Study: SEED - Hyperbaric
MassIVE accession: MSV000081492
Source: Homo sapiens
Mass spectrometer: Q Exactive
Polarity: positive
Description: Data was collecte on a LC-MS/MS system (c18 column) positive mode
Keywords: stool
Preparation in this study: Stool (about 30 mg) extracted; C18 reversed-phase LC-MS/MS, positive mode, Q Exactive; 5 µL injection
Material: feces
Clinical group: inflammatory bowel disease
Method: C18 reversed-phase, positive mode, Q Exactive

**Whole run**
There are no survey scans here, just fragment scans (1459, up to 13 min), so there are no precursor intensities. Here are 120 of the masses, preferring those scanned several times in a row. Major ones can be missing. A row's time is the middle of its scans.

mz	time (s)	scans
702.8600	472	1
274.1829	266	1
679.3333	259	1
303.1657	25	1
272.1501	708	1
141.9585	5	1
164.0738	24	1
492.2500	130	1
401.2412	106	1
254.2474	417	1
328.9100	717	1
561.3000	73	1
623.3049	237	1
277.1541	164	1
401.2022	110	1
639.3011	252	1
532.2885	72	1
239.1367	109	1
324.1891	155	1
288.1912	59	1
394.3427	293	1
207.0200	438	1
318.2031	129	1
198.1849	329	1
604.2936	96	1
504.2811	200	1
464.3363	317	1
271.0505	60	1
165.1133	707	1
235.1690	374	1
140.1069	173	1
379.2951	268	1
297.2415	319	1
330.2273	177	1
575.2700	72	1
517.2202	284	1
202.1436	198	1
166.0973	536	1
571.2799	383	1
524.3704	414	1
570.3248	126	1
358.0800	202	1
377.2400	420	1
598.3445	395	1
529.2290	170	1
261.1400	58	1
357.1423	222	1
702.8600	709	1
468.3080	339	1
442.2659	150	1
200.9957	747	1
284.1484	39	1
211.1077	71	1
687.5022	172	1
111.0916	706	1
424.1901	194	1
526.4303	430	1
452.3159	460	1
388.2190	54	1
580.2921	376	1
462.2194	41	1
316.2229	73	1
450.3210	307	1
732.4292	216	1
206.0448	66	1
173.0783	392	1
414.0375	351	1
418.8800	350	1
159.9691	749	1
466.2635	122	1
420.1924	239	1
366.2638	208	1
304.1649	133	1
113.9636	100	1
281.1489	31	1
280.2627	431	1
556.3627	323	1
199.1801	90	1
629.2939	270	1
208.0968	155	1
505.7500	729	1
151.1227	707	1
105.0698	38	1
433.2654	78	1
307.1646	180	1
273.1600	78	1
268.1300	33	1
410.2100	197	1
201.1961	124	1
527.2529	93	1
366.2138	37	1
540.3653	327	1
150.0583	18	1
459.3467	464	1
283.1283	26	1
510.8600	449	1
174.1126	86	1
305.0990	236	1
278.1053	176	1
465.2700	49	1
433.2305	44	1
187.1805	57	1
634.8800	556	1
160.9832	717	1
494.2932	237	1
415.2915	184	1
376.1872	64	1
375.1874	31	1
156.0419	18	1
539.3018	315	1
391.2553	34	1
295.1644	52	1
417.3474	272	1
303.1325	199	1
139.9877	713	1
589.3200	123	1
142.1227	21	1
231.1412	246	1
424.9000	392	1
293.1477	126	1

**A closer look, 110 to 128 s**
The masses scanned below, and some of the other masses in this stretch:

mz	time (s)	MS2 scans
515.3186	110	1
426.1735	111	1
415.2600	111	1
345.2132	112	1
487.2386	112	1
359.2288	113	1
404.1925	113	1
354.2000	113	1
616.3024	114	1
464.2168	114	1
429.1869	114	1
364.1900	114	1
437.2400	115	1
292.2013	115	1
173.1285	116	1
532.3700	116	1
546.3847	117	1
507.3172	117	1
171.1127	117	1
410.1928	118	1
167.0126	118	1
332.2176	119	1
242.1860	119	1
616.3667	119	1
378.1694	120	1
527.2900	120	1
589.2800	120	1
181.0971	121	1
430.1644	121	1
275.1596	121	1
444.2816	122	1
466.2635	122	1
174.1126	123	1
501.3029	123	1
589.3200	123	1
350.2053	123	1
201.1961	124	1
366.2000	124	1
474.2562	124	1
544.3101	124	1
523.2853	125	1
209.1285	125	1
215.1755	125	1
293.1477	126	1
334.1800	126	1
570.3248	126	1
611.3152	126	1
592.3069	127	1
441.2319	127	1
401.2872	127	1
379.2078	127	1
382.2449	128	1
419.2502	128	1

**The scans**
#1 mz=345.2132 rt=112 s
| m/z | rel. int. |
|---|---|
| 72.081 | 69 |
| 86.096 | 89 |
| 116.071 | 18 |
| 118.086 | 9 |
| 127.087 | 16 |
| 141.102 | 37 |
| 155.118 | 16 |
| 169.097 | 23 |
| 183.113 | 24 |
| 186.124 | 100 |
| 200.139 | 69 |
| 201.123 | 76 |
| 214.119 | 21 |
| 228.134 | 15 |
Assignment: Likely formula C15H28N4O5 ([M+H]+, ion C15H29N4O5+).
Fragment ions: 228.134 C10H18N3O3+; 214.119 C9H16N3O3+; 201.123 C9H17N2O3+; 200.139 C9H18N3O2+; 186.124 C8H16N3O2+; 183.113 C9H15N2O2+; 169.097 C8H13N2O2+; 155.118 C8H15N2O+; 141.102 C7H13N2O+; 127.087 C6H11N2O+; 118.086 C5H12NO2+; 116.071 C5H10NO2+; 86.096 C5H12N+; 72.081 C4H10N+

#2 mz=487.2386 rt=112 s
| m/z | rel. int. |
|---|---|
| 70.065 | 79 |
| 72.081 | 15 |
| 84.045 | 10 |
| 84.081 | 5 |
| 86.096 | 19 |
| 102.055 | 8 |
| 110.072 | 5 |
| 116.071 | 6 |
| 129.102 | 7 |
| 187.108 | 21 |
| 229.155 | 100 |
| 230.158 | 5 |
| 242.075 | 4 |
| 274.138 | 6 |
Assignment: Likely formula C21H34N4O9 ([M+H]+, ion C21H35N4O9+). Class: Polypeptides.
Structure candidates for C21H34N4O9 [M+H]+, most likely first: CCC(C)C(NC(=O)C1CCCN1C(=O)C(CCC(=O)O)NC(=O)C(N)CCC(=O)O)C(=O)O (in silico) 6%; CC(C)CC(NC(=O)C1CCCN1C(=O)C(CCC(=O)O)NC(=O)C(N)CCC(=O)O)C(=O)O (in silico) 5%; something else 89%
Fragment ions: 229.155 C11H21N2O3+; 187.108 C8H15N2O3+; 129.102 C6H13N2O+; 116.071 C5H10NO2+; 110.072 C5H8N3+; 102.055 C4H8NO2+; 86.096 C5H12N+; 84.081 C5H10N+; 84.045 C4H6NO+; 72.081 C4H10N+; 70.065 C4H8N+

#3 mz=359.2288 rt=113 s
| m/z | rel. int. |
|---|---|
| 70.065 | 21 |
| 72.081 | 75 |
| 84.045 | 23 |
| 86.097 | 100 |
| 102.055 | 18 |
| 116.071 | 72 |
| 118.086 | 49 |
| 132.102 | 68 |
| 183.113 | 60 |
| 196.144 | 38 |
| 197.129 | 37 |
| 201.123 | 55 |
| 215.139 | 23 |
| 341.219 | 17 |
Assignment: [M+H]+ of C16H30N4O5; a weak lead is Gln-Val-Leu, CC(C)CC(NC(=O)C(NC(=O)C(N)CCC(N)=O)C(C)C)C(=O)O or something close to it.
Structure candidates for C16H30N4O5 [M+H]+, most likely first: Gln-Val-Leu, CC(C)CC(NC(=O)C(NC(=O)C(N)CCC(N)=O)C(C)C)C(=O)O 33%; Gln-Val-Ile, CCC(C)C(NC(=O)C(NC(=O)C(N)CCC(N)=O)C(C)C)C(=O)O 12%; something else 55%
Fragment ions: 341.219 C16H29N4O4+ loss of H2O; 215.139 C10H19N2O3+; 201.123 C9H17N2O3+; 197.129 C10H17N2O2+; 196.144 C10H18N3O+; 183.113 C9H15N2O2+; 132.102 C6H14NO2+; 118.086 C5H12NO2+; 116.071 C5H10NO2+; 102.055 C4H8NO2+; 86.097 C5H12N+; 84.045 C4H6NO+; 72.081 C4H10N+; 70.065 C4H8N+

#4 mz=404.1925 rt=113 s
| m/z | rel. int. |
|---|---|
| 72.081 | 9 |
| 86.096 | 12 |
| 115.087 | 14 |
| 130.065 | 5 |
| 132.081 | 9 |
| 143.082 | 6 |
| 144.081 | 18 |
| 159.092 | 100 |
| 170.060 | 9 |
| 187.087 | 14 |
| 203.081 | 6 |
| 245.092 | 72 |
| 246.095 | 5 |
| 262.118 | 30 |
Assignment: Likely formula C19H25N5O5 ([M+H]+, ion C19H26N5O5+). Class: Polypeptides.
Structure candidates for C19H25N5O5 [M+H]+, most likely first: CC(N)C(=O)NC(C)C(=O)NC(Cc1c[nH]c2ccccc12)C(=O)NCC(=O)O (in silico) 22%; something else 78%
Fragment ions: 262.118 C13H16N3O3+; 245.092 C13H13N2O3+; 203.081 C11H11N2O2+; 187.087 C11H11N2O+; 170.060 C11H8NO+; 159.092 C10H11N2+; 144.081 C10H10N+; 143.082 C6H11N2O2+; 132.081 C9H10N+; 130.065 C9H8N+; 115.087 C5H11N2O+; 86.096 C5H12N+; 72.081 C4H10N+

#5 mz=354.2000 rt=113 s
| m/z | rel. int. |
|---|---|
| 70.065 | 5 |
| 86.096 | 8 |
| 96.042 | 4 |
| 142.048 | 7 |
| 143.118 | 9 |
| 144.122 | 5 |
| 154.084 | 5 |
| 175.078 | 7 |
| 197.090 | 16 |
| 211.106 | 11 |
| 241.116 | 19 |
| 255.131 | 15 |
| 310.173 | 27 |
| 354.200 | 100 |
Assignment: [M+Na]+ of C15H29N3O5; a weak lead is Val-Thr-Ile, CCC(C)C(NC(=O)C(NC(=O)C(N)C(C)C)C(C)O)C(=O)O or something close to it. Another ion of the same compound would help confirm this.
Fragment ions: 354.200 C15H29N3NaO5+ precursor; 310.173 C13H25N3NaO4+ loss of C2H4O; 255.131 C10H20N2NaO4+ loss of C5H9NO; 241.116 C9H18N2NaO4+; 211.106 C8H16N2NaO3+; 197.090 C7H14N2NaO3+; 154.084 C6H13NNaO2+; 143.118 C7H15N2O+; 142.048 C4H9NNaO3+; 96.042 C3H7NNaO+; 86.096 C5H12N+; 70.065 C4H8N+

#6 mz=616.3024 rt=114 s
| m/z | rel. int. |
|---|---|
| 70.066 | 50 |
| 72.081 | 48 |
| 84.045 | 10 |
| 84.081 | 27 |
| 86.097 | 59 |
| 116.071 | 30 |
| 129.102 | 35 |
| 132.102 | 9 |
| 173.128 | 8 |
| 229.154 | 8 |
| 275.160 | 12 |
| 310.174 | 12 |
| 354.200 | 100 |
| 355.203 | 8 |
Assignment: Small ions: 173.128 C8H17N2O2+, 132.102 C6H14NO2+, 129.102 C6H13N2O+, 116.071 C5H10NO2+, 86.097 C5H12N+, 84.081 C5H10N+, 84.045 C4H6NO+, 72.081 C4H10N+, 70.066 C4H8N+. Often a marker: 86.097 (leucine or isoleucine immonium), 84.081 (lysine or pipecolate immonium), 70.066 (proline immonium); isomers are possible. Tentative formulas, best first: C23H46N5O14+ 0.18.

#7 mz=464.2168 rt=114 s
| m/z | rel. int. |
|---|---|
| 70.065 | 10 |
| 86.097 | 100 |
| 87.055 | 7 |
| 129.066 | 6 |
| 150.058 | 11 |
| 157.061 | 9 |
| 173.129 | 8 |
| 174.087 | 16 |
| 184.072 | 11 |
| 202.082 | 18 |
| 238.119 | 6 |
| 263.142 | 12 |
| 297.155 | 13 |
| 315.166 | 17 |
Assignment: Likely formula C18H33N5O7S ([M+H]+, ion C18H34N5O7S+). Class: Polypeptides.
Structure candidates for C18H33N5O7S [M+H]+, most likely first: CCC(C)C(NC(=O)C(CO)NC(=O)C(N)CC(N)=O)C(=O)NC(CCSC)C(=O)O (in silico) 10%; CSCCC(NC(=O)C(CC(C)C)NC(=O)C(CO)NC(=O)C(N)CC(N)=O)C(=O)O (in silico) 6%; something else 84%
Fragment ions: 315.166 C13H23N4O5+; 297.155 C13H21N4O4+; 263.142 C11H23N2O3S+; 238.119 C11H16N3O3+; 202.082 C7H12N3O4+; 184.072 C7H10N3O3+; 174.087 C6H12N3O3+; 173.129 C8H17N2O2+; 157.061 C6H9N2O3+; 150.058 C5H12NO2S+; 129.066 C5H9N2O2+; 87.055 C3H7N2O+; 86.097 C5H12N+; 70.065 C4H8N+

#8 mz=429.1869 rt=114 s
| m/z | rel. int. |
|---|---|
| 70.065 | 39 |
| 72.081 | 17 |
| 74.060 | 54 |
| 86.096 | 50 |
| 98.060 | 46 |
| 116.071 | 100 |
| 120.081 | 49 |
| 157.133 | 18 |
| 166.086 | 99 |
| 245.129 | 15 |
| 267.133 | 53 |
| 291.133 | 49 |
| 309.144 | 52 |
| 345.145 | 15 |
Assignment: Small ions: 157.133 C8H17N2O+, 120.081 C8H10N+, 116.071 C5H10NO2+, 98.060 C5H8NO+, 86.096 C5H12N+, 74.060 C3H8NO+, 72.081 C4H10N+, 70.065 C4H8N+. Often a marker: 120.081 (phenylalanine immonium), 86.096 (leucine or isoleucine immonium), 70.065 (proline immonium); isomers are possible. Tentative formulas, best first: C19H29N2O9+ 0.35.

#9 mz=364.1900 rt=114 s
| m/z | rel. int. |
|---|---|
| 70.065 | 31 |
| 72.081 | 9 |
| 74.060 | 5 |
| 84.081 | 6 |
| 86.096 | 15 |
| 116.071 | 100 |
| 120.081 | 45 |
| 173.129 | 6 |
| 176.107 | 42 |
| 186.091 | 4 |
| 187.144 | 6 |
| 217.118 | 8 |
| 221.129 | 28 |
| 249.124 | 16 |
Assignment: Small ions: 173.129 C8H17N2O2+, 120.081 C8H10N+, 116.071 C5H10NO2+, 86.096 C5H12N+, 84.081 C5H10N+, 74.060 C3H8NO+, 72.081 C4H10N+, 70.065 C4H8N+. Often a marker: 120.081 (phenylalanine immonium), 70.065 (proline immonium); isomers are possible. Tentative formulas, best first: C15H30N3O5S+ 0.48.

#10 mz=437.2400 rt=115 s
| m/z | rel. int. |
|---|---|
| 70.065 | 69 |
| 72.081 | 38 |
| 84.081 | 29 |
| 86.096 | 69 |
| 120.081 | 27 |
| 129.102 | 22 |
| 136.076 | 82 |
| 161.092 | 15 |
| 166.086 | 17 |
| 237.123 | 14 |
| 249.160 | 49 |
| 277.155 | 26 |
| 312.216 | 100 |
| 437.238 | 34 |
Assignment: Small ions: 161.092 C6H13N2O3+, 136.076 C8H10NO+, 129.102 C6H13N2O+, 120.081 C8H10N+, 86.096 C5H12N+, 84.081 C5H10N+, 72.081 C4H10N+, 70.065 C4H8N+. Often a marker: 136.076 (tyrosine immonium), 120.081 (phenylalanine immonium), 86.096 (leucine or isoleucine immonium); isomers are possible.

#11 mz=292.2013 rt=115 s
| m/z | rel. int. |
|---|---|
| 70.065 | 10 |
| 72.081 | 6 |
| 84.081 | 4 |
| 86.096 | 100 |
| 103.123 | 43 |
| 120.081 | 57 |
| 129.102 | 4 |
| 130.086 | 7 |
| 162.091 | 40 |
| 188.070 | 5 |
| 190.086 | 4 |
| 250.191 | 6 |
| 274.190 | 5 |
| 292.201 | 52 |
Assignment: Likely formula C16H25N3O2 ([M+H]+, ion C16H26N3O2+). Class: Carboxylic acids and derivatives.
Structure candidates for C16H25N3O2 [M+H]+, most likely first: CC(=O)NC(Cc1ccccc1)C(=O)NCCCCCN (in silico) 22%; something else 78%
Fragment ions: 292.201 C16H26N3O2+ precursor; 250.191 C14H24N3O+ loss of C2H2O; 190.086 C11H12NO2+; 162.091 C10H12NO+; 130.086 C6H12NO2+; 120.081 C8H10N+; 103.123 C5H15N2+; 86.096 C5H12N+; 72.081 C4H10N+; 70.065 C4H8N+

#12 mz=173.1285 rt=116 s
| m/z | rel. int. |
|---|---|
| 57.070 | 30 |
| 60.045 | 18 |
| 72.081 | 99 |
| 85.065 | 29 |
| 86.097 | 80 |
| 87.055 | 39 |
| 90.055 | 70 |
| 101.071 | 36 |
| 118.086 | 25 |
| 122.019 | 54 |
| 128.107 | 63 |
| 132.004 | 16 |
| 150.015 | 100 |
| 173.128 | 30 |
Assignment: Likely formula C8H16N2O2 ([M+H]+, ion C8H17N2O2+). Class: Carboxylic acids and derivatives.
Fragment ions: 173.128 C8H17N2O2+ precursor; 128.107 C7H14NO+ loss of CH3NO; 118.086 C5H12NO2+ loss of C3H5N; 101.071 C4H9N2O+ loss of C4H8O; 90.055 C3H8NO2+ loss of C5H9N; 87.055 C3H7N2O+ loss of C5H10O; 86.097 C5H12N+ loss of C3H5NO2; 85.065 C5H9O+ loss of C3H8N2O; 72.081 C4H10N+; 60.045 C2H6NO+; 57.070 C4H9+

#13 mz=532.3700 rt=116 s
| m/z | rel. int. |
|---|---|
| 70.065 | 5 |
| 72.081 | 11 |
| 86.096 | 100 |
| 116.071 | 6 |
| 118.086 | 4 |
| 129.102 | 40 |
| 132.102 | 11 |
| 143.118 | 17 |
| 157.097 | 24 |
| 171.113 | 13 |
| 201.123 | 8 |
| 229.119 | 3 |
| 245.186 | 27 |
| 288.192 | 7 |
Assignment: Small ions: 171.113 C8H15N2O2+, 157.097 C7H13N2O2+, 143.118 C7H15N2O+, 132.102 C6H14NO2+, 129.102 C6H13N2O+, 116.071 C5H10NO2+, 86.096 C5H12N+, 72.081 C4H10N+. Often a marker: 86.096 (leucine or isoleucine immonium); isomers are possible.

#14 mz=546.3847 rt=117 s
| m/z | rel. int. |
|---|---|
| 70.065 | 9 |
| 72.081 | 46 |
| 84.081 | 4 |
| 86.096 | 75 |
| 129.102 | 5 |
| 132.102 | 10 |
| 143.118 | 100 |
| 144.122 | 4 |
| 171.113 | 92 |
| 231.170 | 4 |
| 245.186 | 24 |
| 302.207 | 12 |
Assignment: Small ions: 171.113 C8H15N2O2+, 143.118 C7H15N2O+, 132.102 C6H14NO2+, 129.102 C6H13N2O+, 86.096 C5H12N+, 72.081 C4H10N+, 70.065 C4H8N+. Often a marker: 86.096 (leucine or isoleucine immonium); isomers are possible.

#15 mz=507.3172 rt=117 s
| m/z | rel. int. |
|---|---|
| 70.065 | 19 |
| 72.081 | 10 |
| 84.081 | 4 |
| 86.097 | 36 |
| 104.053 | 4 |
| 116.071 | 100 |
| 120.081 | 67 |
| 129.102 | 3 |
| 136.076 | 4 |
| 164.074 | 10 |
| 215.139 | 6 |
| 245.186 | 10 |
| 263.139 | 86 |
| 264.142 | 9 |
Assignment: Small ions: 120.081 C8H10N+, 116.071 C5H10NO2+, 86.097 C5H12N+, 72.081 C4H10N+, 70.065 C4H8N+. Often a marker: 120.081 (phenylalanine immonium), 86.097 (leucine or isoleucine immonium), 70.065 (proline immonium); isomers are possible. Tentative formulas, best first: C26H43N4O6+ 0.16.

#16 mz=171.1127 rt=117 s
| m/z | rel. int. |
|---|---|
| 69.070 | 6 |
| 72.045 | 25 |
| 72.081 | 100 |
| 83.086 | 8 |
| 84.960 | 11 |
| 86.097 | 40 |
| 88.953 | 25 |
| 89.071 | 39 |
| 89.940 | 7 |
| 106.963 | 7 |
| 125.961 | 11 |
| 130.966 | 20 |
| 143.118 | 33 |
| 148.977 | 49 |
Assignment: Likely formula C8H14N2O2 ([M+H]+, ion C8H15N2O2+).
Structure candidates for C8H14N2O2 [M+H]+, most likely first: 2-methyl-5-propan-2-yl-2,5-dihydropyrazine-3,6-diol, CC1N=C(O)C(C(C)C)N=C1O 6%; 3-(2-methylpropyl)piperazine-2,5-dione, CC(C)CC1NC(=O)CNC1=O 4%; something else 90%
Fragment ions: 143.118 C7H15N2O+ loss of CO; 89.071 C3H9N2O+ loss of C5H6O; 86.097 C5H12N+ loss of C3H3NO2; 83.086 C6H11+ loss of C2H4N2O2; 72.081 C4H10N+ loss of C4H5NO2; 72.045 C3H6NO+ loss of C5H9NO; 69.070 C5H9+

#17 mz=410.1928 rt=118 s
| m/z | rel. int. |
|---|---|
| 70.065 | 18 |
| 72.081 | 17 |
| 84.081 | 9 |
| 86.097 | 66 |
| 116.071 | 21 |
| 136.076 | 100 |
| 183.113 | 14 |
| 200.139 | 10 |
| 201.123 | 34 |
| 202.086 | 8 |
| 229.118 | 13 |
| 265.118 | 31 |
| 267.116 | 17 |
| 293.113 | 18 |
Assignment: Likely formula C19H27N3O7 ([M+H]+, ion C19H28N3O7+).
Structure candidates for C19H27N3O7 [M+H]+, most likely first: Tyr-Glu-Val, CC(C)C(NC(=O)C(CCC(=O)O)NC(=O)C(N)Cc1ccc(O)cc1)C(=O)O 14%; Glu-Tyr-Val, CC(C)C(NC(=O)C(Cc1ccc(O)cc1)NC(=O)C(N)CCC(=O)O)C(=O)O 5%; something else 81%
Fragment ions: 293.113 C14H17N2O5+; 265.118 C13H17N2O4+; 229.118 C10H17N2O4+; 202.086 C12H12NO2+; 201.123 C9H17N2O3+; 200.139 C9H18N3O2+; 183.113 C9H15N2O2+; 136.076 C8H10NO+; 116.071 C5H10NO2+; 86.097 C5H12N+; 84.081 C5H10N+; 72.081 C4H10N+; 70.065 C4H8N+

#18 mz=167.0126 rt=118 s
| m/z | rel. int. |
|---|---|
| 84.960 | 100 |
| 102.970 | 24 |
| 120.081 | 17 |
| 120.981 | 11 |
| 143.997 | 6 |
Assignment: Probably not a sample metabolite as such: calcium adduct ion, CaC5H7N2O2+.

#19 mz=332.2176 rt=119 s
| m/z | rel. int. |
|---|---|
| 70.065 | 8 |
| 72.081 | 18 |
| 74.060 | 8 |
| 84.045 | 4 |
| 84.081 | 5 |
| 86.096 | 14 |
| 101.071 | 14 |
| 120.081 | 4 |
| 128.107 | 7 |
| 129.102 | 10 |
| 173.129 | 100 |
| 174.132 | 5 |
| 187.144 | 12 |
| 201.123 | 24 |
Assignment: Likely formula C15H29N3O5 ([M+H]+, ion C15H30N3O5+).
Structure candidates for C15H29N3O5 [M+H]+, most likely first: Thr-Val-Leu, CC(C)CC(NC(=O)C(NC(=O)C(N)C(C)O)C(C)C)C(=O)O 20%; Thr-Val-Ile, CCC(C)C(NC(=O)C(NC(=O)C(N)C(C)O)C(C)C)C(=O)O 14%; something else 66%
Fragment ions: 201.123 C9H17N2O3+; 187.144 C9H19N2O2+; 173.129 C8H17N2O2+; 129.102 C6H13N2O+; 128.107 C7H14NO+; 101.071 C4H9N2O+; 86.096 C5H12N+; 84.081 C5H10N+; 74.060 C3H8NO+; 72.081 C4H10N+; 70.065 C4H8N+

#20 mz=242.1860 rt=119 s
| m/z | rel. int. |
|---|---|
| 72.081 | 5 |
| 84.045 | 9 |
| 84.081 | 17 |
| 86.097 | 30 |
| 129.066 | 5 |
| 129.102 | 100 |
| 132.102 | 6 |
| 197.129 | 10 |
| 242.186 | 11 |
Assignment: Ion formula C12H24N3O2+; adduct and structure open. Class: Carboxylic acids and derivatives.
Structure candidates, most likely first: isoleucyl-lysine, CCC(C)C(N)C(=O)NC(CCCCN)C(=O)O as [M+H-H2O]+ 8%; 3-(4-aminobutyl)-6-(2-methylpropyl)piperazine-2,5-dione, CC(C)CC1NC(=O)C(CCCCN)NC1=O as [M+H]+ 8%; something else 84%
Fragment ions: 242.186 C12H24N3O2+ precursor; 197.129 C10H17N2O2+ loss of C2H7N; 132.102 C6H14NO2+; 129.102 C6H13N2O+; 129.066 C5H9N2O2+; 86.097 C5H12N+; 84.081 C5H10N+; 84.045 C4H6NO+; 72.081 C4H10N+

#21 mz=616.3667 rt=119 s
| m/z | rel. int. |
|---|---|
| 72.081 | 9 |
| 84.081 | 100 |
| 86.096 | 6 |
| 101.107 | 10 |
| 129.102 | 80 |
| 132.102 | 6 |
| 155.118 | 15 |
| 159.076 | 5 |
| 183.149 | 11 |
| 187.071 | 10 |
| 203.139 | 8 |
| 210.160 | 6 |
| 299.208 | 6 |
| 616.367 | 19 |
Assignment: Ion formula probably C27H50N7O9+.
Fragment ions: 616.367 C27H50N7O9+ precursor; 299.208 C14H27N4O3+; 210.160 C11H20N3O+; 203.139 C9H19N2O3+; 187.071 C7H11N2O4+; 183.149 C10H19N2O+; 159.076 C6H11N2O3+; 155.118 C8H15N2O+; 132.102 C6H14NO2+; 129.102 C6H13N2O+; 101.107 C5H13N2+; 86.096 C5H12N+; 84.081 C5H10N+; 72.081 C4H10N+

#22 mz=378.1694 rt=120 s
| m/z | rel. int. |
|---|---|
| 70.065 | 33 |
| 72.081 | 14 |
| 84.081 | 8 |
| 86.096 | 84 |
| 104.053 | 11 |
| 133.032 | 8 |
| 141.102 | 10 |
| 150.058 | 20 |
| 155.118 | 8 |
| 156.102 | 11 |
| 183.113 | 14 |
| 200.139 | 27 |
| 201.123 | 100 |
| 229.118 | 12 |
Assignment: Likely formula C15H27N3O6S ([M+H]+, ion C15H28N3O6S+). Class: Polypeptides.
Structure candidates for C15H27N3O6S [M+H]+, most likely first: Ile-Asp-Met, CCC(C)C(N)C(=O)NC(CC(=O)O)C(=O)NC(CCSC)C(=O)O 7%; Leu-Asp-Met, CSCCC(NC(=O)C(CC(=O)O)NC(=O)C(N)CC(C)C)C(=O)O 4%; something else 89%
Fragment ions: 229.118 C10H17N2O4+; 201.123 C9H17N2O3+; 200.139 C9H18N3O2+; 183.113 C9H15N2O2+; 156.102 C8H14NO2+; 155.118 C8H15N2O+; 150.058 C5H12NO2S+; 141.102 C7H13N2O+; 133.032 C5H9O2S+; 104.053 C4H10NS+; 86.096 C5H12N+; 84.081 C5H10N+; 72.081 C4H10N+; 70.065 C4H8N+

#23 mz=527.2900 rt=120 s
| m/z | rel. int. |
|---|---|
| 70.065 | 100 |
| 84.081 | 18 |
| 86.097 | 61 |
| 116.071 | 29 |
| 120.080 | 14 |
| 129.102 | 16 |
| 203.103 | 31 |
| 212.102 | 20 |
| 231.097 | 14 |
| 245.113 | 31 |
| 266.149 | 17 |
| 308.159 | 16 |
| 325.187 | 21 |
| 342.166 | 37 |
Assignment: Small ions: 129.102 C6H13N2O+, 120.080 C8H10N+, 116.071 C5H10NO2+, 86.097 C5H12N+, 84.081 C5H10N+, 70.065 C4H8N+. Often a marker: 86.097 (leucine or isoleucine immonium), 84.081 (lysine or pipecolate immonium), 70.065 (proline immonium); isomers are possible.

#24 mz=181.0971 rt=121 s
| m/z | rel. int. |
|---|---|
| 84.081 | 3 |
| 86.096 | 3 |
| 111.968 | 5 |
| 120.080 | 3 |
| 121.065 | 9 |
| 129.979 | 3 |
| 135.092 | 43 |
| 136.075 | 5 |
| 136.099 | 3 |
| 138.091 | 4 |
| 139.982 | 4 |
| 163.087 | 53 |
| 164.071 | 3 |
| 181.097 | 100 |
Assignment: Ion formula C9H13N2O2+; adduct and structure open.
Fragment ions: 181.097 C9H13N2O2+ precursor; 164.071 C9H10NO2+ loss of NH3; 163.087 C9H11N2O+ loss of H2O; 138.091 C8H12NO+ loss of HNCO; 136.075 C8H10NO+ loss of CH3NO; 135.092 C8H11N2+ loss of CH2O2; 121.065 C8H9O+ loss of CH4N2O; 120.080 C8H10N+ loss of CH3NO2; 84.081 C5H10N+ loss of C4H3NO2

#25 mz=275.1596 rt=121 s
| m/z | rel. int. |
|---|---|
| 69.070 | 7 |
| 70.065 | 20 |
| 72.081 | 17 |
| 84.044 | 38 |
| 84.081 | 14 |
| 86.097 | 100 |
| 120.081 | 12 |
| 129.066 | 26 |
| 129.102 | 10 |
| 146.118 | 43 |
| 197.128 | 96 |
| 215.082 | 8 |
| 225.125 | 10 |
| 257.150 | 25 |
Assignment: Likely formula C12H22N2O5 ([M+H]+, ion C12H23N2O5+). Class: Carboxylic acids and derivatives.
Structure candidates for C12H22N2O5 [M+H]+, most likely first: COC(=O)C(CC(C)C)NC(=O)C(N)CCC(=O)O (in silico) 18%; something else 82%
Fragment ions: 257.150 C12H21N2O4+ loss of H2O; 197.128 C10H17N2O2+ loss of C2H6O3; 146.118 C7H16NO2+; 129.102 C6H13N2O+; 129.066 C5H9N2O2+; 120.081 C8H10N+; 86.097 C5H12N+; 84.081 C5H10N+; 84.044 C4H6NO+; 72.081 C4H10N+; 70.065 C4H8N+; 69.070 C5H9+

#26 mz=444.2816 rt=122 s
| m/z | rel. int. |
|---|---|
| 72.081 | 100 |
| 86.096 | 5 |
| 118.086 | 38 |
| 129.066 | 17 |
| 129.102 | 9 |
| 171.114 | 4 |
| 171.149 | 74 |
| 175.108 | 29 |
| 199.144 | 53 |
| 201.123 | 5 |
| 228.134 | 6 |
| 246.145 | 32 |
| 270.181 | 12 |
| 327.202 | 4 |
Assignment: Likely formula C20H37N5O6 ([M+H]+, ion C20H38N5O6+). Class: Polypeptides.
Structure candidates for C20H37N5O6 [M+H]+, most likely first: CC(NC(=O)C(NC(=O)C(N)C(C)C)C(C)C)C(=O)NCC(=O)NC(C(=O)O)C(C)C (in silico) 21%; something else 79%
Fragment ions: 327.202 C15H27N4O4+; 270.181 C13H24N3O3+; 246.145 C10H20N3O4+; 228.134 C10H18N3O3+; 201.123 C9H17N2O3+; 199.144 C10H19N2O2+; 175.108 C7H15N2O3+; 171.149 C9H19N2O+; 171.114 C8H15N2O2+; 129.102 C6H13N2O+; 129.066 C5H9N2O2+; 118.086 C5H12NO2+; 86.096 C5H12N+; 72.081 C4H10N+

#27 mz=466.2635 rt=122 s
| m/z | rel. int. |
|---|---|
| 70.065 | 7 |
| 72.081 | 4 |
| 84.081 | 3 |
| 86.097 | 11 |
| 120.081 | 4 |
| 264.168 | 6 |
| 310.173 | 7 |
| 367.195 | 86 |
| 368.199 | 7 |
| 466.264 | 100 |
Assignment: Comes out with scan 26, and the two masses fit one molecule, C20H37N5O6, as [M+H]+ there and [M+Na]+ here. So this ion is probably C20H37N5NaO6+.
Fragment ions: 466.264 C20H37N5NaO6+ precursor; 367.195 C15H28N4NaO5+ loss of C5H9NO; 264.168 C12H23N3NaO2+; 120.081 C8H10N+; 86.097 C5H12N+; 72.081 C4H10N+; 70.065 C4H8N+

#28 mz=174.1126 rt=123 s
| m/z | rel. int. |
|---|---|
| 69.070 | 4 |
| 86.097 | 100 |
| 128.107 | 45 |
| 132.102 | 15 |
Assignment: Likely formula C8H15NO3 ([M+H]+, ion C8H16NO3+). Class: Carboxylic acids and derivatives.
Structure candidates for C8H15NO3 [M+H]+, most likely first: N-acetyl-l-leucine, CC(=O)NC(CC(C)C)C(=O)O 19%; N-Acetyl-allo-isoleucine, CCC(C)C(NC(C)=O)C(=O)O 12%; N-acetyl-d-norleucine, CCCCC(NC(C)=O)C(=O)O 10%; something else 59%
Fragment ions: 132.102 C6H14NO2+ loss of C2H2O; 128.107 C7H14NO+ loss of CH2O2; 86.097 C5H12N+ loss of C3H4O3

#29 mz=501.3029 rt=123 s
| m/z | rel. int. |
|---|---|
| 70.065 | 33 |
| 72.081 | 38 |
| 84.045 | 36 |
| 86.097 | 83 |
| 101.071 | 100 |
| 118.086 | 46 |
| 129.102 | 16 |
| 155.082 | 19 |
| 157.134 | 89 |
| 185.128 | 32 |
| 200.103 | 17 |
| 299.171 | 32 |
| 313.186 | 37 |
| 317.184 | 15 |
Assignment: Likely formula C22H40N6O7 ([M+H]+, ion C22H41N6O7+). Class: Carboxylic acids and derivatives.
Structure candidates for C22H40N6O7 [M+H]+, most likely first: CCC(C)C(NC(=O)C(C)N)C(=O)NC(CCC(N)=O)C(=O)NC(C)C(=O)NC(C(=O)O)C(C)C 16%; CC(C)CC(NC(=O)C(C)N)C(=O)NC(CCC(N)=O)C(=O)NC(C)C(=O)NC(C(=O)O)C(C)C (in silico) 6%; something else 78%
Fragment ions: 313.186 C14H25N4O4+; 299.171 C13H23N4O4+; 200.103 C8H14N3O3+; 185.128 C9H17N2O2+; 157.134 C8H17N2O+; 155.082 C7H11N2O2+; 129.102 C6H13N2O+; 118.086 C5H12NO2+; 101.071 C4H9N2O+; 86.097 C5H12N+; 84.045 C4H6NO+; 72.081 C4H10N+; 70.065 C4H8N+

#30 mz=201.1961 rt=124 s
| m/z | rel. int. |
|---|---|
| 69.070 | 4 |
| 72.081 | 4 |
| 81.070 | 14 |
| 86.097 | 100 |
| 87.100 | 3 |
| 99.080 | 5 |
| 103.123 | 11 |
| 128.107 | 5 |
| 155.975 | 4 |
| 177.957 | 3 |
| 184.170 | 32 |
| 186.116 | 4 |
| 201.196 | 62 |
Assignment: Likely formula C11H24N2O ([M+H]+, ion C11H25N2O+). Class: Carboximidic acids and derivatives.
Structure candidates for C11H24N2O [M+H]+, most likely first: N-(5-aminopentyl)-4-methylpentanamide, CC(C)CCC(=O)NCCCCCN (in silico) 12%; N-(5-aminopentyl)hexanamide, CCCCCC(=O)NCCCCCN (in silico) 5%; something else 83%
Fragment ions: 201.196 C11H25N2O+ precursor; 184.170 C11H22NO+ loss of NH3; 128.107 C7H14NO+ loss of C4H11N; 103.123 C5H15N2+ loss of C6H10O; 99.080 C6H11O+; 86.097 C5H12N+; 81.070 C6H9+; 69.070 C5H9+

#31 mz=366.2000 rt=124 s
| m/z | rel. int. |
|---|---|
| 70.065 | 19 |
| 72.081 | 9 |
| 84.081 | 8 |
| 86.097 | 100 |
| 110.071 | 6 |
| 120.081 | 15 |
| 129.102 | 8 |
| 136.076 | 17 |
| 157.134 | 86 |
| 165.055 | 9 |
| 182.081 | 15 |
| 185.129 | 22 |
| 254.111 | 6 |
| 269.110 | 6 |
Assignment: Likely formula C18H27N3O5 ([M+H]+, ion C18H28N3O5+). Class: Polypeptides.
Structure candidates for C18H27N3O5 [M+H]+, most likely first: Ile-Ala-Tyr, CCC(C)C(N)C(=O)NC(C)C(=O)NC(Cc1ccc(O)cc1)C(=O)O 17%; Ala-Ile-Tyr, CCC(C)C(NC(=O)C(C)N)C(=O)NC(Cc1ccc(O)cc1)C(=O)O 10%; Leu-Ala-Tyr, CC(C)CC(N)C(=O)NC(C)C(=O)NC(Cc1ccc(O)cc1)C(=O)O 6%; something else 67%
Fragment ions: 185.129 C9H17N2O2+; 182.081 C9H12NO3+; 165.055 C9H9O3+; 157.134 C8H17N2O+; 136.076 C8H10NO+; 129.102 C6H13N2O+; 120.081 C8H10N+; 110.071 C5H8N3+; 86.097 C5H12N+; 84.081 C5H10N+; 72.081 C4H10N+; 70.065 C4H8N+

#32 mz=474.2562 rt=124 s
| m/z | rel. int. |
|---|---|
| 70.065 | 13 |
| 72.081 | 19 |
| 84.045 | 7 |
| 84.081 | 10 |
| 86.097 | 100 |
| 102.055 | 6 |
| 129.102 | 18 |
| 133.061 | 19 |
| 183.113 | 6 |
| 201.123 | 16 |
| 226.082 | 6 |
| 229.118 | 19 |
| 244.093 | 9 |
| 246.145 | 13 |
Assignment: Ion formula C20H36N5O8+; adduct and structure open.
Fragment ions: 246.145 C10H20N3O4+; 244.093 C9H14N3O5+; 229.118 C10H17N2O4+; 226.082 C9H12N3O4+; 201.123 C9H17N2O3+; 183.113 C9H15N2O2+; 133.061 C4H9N2O3+; 129.102 C6H13N2O+; 102.055 C4H8NO2+; 86.097 C5H12N+; 84.081 C5H10N+; 84.045 C4H6NO+; 72.081 C4H10N+; 70.065 C4H8N+

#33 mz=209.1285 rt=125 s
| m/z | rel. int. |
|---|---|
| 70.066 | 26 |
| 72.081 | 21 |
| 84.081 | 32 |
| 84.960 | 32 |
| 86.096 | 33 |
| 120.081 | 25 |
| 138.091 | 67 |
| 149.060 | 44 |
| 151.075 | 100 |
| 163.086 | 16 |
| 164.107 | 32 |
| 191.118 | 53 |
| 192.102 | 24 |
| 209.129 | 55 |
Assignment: Ion formula C11H17N2O2+; adduct and structure open.
Fragment ions: 209.129 C11H17N2O2+ precursor; 192.102 C11H14NO2+ loss of NH3; 191.118 C11H15N2O+ loss of H2O; 164.107 C10H14NO+ loss of CH3NO; 163.086 C9H11N2O+ loss of C2H6O; 151.075 C9H11O2+ loss of C2H6N2; 149.060 C9H9O2+ loss of C2H8N2; 138.091 C8H12NO+ loss of C3H5NO; 120.081 C8H10N+ loss of C3H7NO2; 86.096 C5H12N+; 84.081 C5H10N+; 72.081 C4H10N+; 70.066 C4H8N+

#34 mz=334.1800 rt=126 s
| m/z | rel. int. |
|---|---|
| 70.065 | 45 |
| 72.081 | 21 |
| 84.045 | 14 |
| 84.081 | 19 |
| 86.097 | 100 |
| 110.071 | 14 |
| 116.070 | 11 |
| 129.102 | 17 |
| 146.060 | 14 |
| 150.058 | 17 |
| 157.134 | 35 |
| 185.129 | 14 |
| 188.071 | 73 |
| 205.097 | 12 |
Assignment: Likely formula C14H27N3O4S ([M+H]+, ion C14H28N3O4S+).
Fragment ions: 205.097 C11H13N2O2+; 185.129 C9H17N2O2+; 157.134 C8H17N2O+; 150.058 C5H12NO2S+; 146.060 C9H8NO+; 129.102 C6H13N2O+; 116.070 C5H10NO2+; 110.071 C5H8N3+; 86.097 C5H12N+; 84.081 C5H10N+; 84.045 C4H6NO+; 72.081 C4H10N+; 70.065 C4H8N+

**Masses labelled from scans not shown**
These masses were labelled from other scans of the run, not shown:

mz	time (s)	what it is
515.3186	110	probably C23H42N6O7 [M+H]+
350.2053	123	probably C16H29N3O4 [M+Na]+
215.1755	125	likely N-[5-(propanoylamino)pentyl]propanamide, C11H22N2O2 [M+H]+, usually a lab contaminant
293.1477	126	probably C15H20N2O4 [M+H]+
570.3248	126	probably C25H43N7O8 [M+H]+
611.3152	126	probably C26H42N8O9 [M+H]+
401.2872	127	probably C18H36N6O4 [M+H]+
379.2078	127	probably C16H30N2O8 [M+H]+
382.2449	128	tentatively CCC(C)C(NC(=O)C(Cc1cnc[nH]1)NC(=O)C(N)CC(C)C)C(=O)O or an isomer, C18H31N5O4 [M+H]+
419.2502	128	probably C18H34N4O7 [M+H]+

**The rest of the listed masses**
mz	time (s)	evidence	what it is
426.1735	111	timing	probably [M+Na]+ of the molecule that gives 404.1925 (C19H25N5O5)
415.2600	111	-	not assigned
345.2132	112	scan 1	probably C15H28N4O5 [M+H]+
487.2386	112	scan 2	probably C21H34N4O9 [M+H]+
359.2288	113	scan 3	tentatively Gln-Val-Leu or an isomer, C16H30N4O5 [M+H]+
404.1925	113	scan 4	probably C19H25N5O5 [M+H]+
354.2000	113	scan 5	tentatively Val-Thr-Ile or an isomer, C15H29N3O5 [M+Na]+
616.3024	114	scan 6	not assigned
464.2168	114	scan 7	probably C18H33N5O7S [M+H]+
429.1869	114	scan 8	not assigned
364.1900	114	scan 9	not assigned
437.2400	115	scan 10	not assigned
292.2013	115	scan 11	probably C16H25N3O2 [M+H]+
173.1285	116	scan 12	probably C8H16N2O2 [M+H]+
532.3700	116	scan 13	not assigned
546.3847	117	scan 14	not assigned
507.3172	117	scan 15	not assigned
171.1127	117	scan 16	probably C8H14N2O2 [M+H]+
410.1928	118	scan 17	probably C19H27N3O7 [M+H]+
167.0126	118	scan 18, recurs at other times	probably a calcium adduct ion (perhaps background, or a peak's tail)
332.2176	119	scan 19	probably C15H29N3O5 [M+H]+
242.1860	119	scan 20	C12H24N3O2+
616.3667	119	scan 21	tentatively C27H50N7O9+
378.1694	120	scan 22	probably C15H27N3O6S [M+H]+
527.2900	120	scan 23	not assigned
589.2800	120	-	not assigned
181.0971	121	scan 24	C9H13N2O2+
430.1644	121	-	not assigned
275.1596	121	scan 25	probably C12H22N2O5 [M+H]+
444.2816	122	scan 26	probably C20H37N5O6 [M+H]+
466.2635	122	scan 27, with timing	probably [M+Na]+ of the molecule that gives 444.2816 (C20H37N5O6)
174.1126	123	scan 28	probably C8H15NO3 [M+H]+
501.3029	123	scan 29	probably C22H40N6O7 [M+H]+
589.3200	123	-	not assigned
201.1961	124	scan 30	probably C11H24N2O [M+H]+
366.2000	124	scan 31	probably C18H27N3O5 [M+H]+
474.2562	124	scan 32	C20H36N5O8+
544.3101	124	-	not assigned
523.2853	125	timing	probably [M+Na]+ of the molecule that gives 501.3029 (C22H40N6O7)
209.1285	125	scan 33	C11H17N2O2+
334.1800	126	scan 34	probably C14H27N3O4S [M+H]+
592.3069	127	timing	probably [M+Na]+ of the molecule that gives 570.3248 (C25H43N7O8)
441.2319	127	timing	probably [M+Na]+ of the molecule that gives 419.2502 (C18H34N4O7)

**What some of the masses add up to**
- At 113 s, 2 masses probably come from one molecule, C19H25N5O5: 404.1925 [M+H]+ and 426.1735 [M+Na]+.
- At 122 s, 2 masses probably come from one molecule, C20H37N5O6: 444.2816 [M+H]+ and 466.2635 [M+Na]+.
- At 123 s, 2 masses probably come from one molecule, C22H40N6O7: 501.3029 [M+H]+ and 523.2853 [M+Na]+.
- At 126 s, 2 masses probably come from one molecule, C25H43N7O8: 570.3248 [M+H]+ and 592.3069 [M+Na]+.
- At 128 s, 2 masses probably come from one molecule, C18H34N4O7: 419.2502 [M+H]+ and 441.2319 [M+Na]+.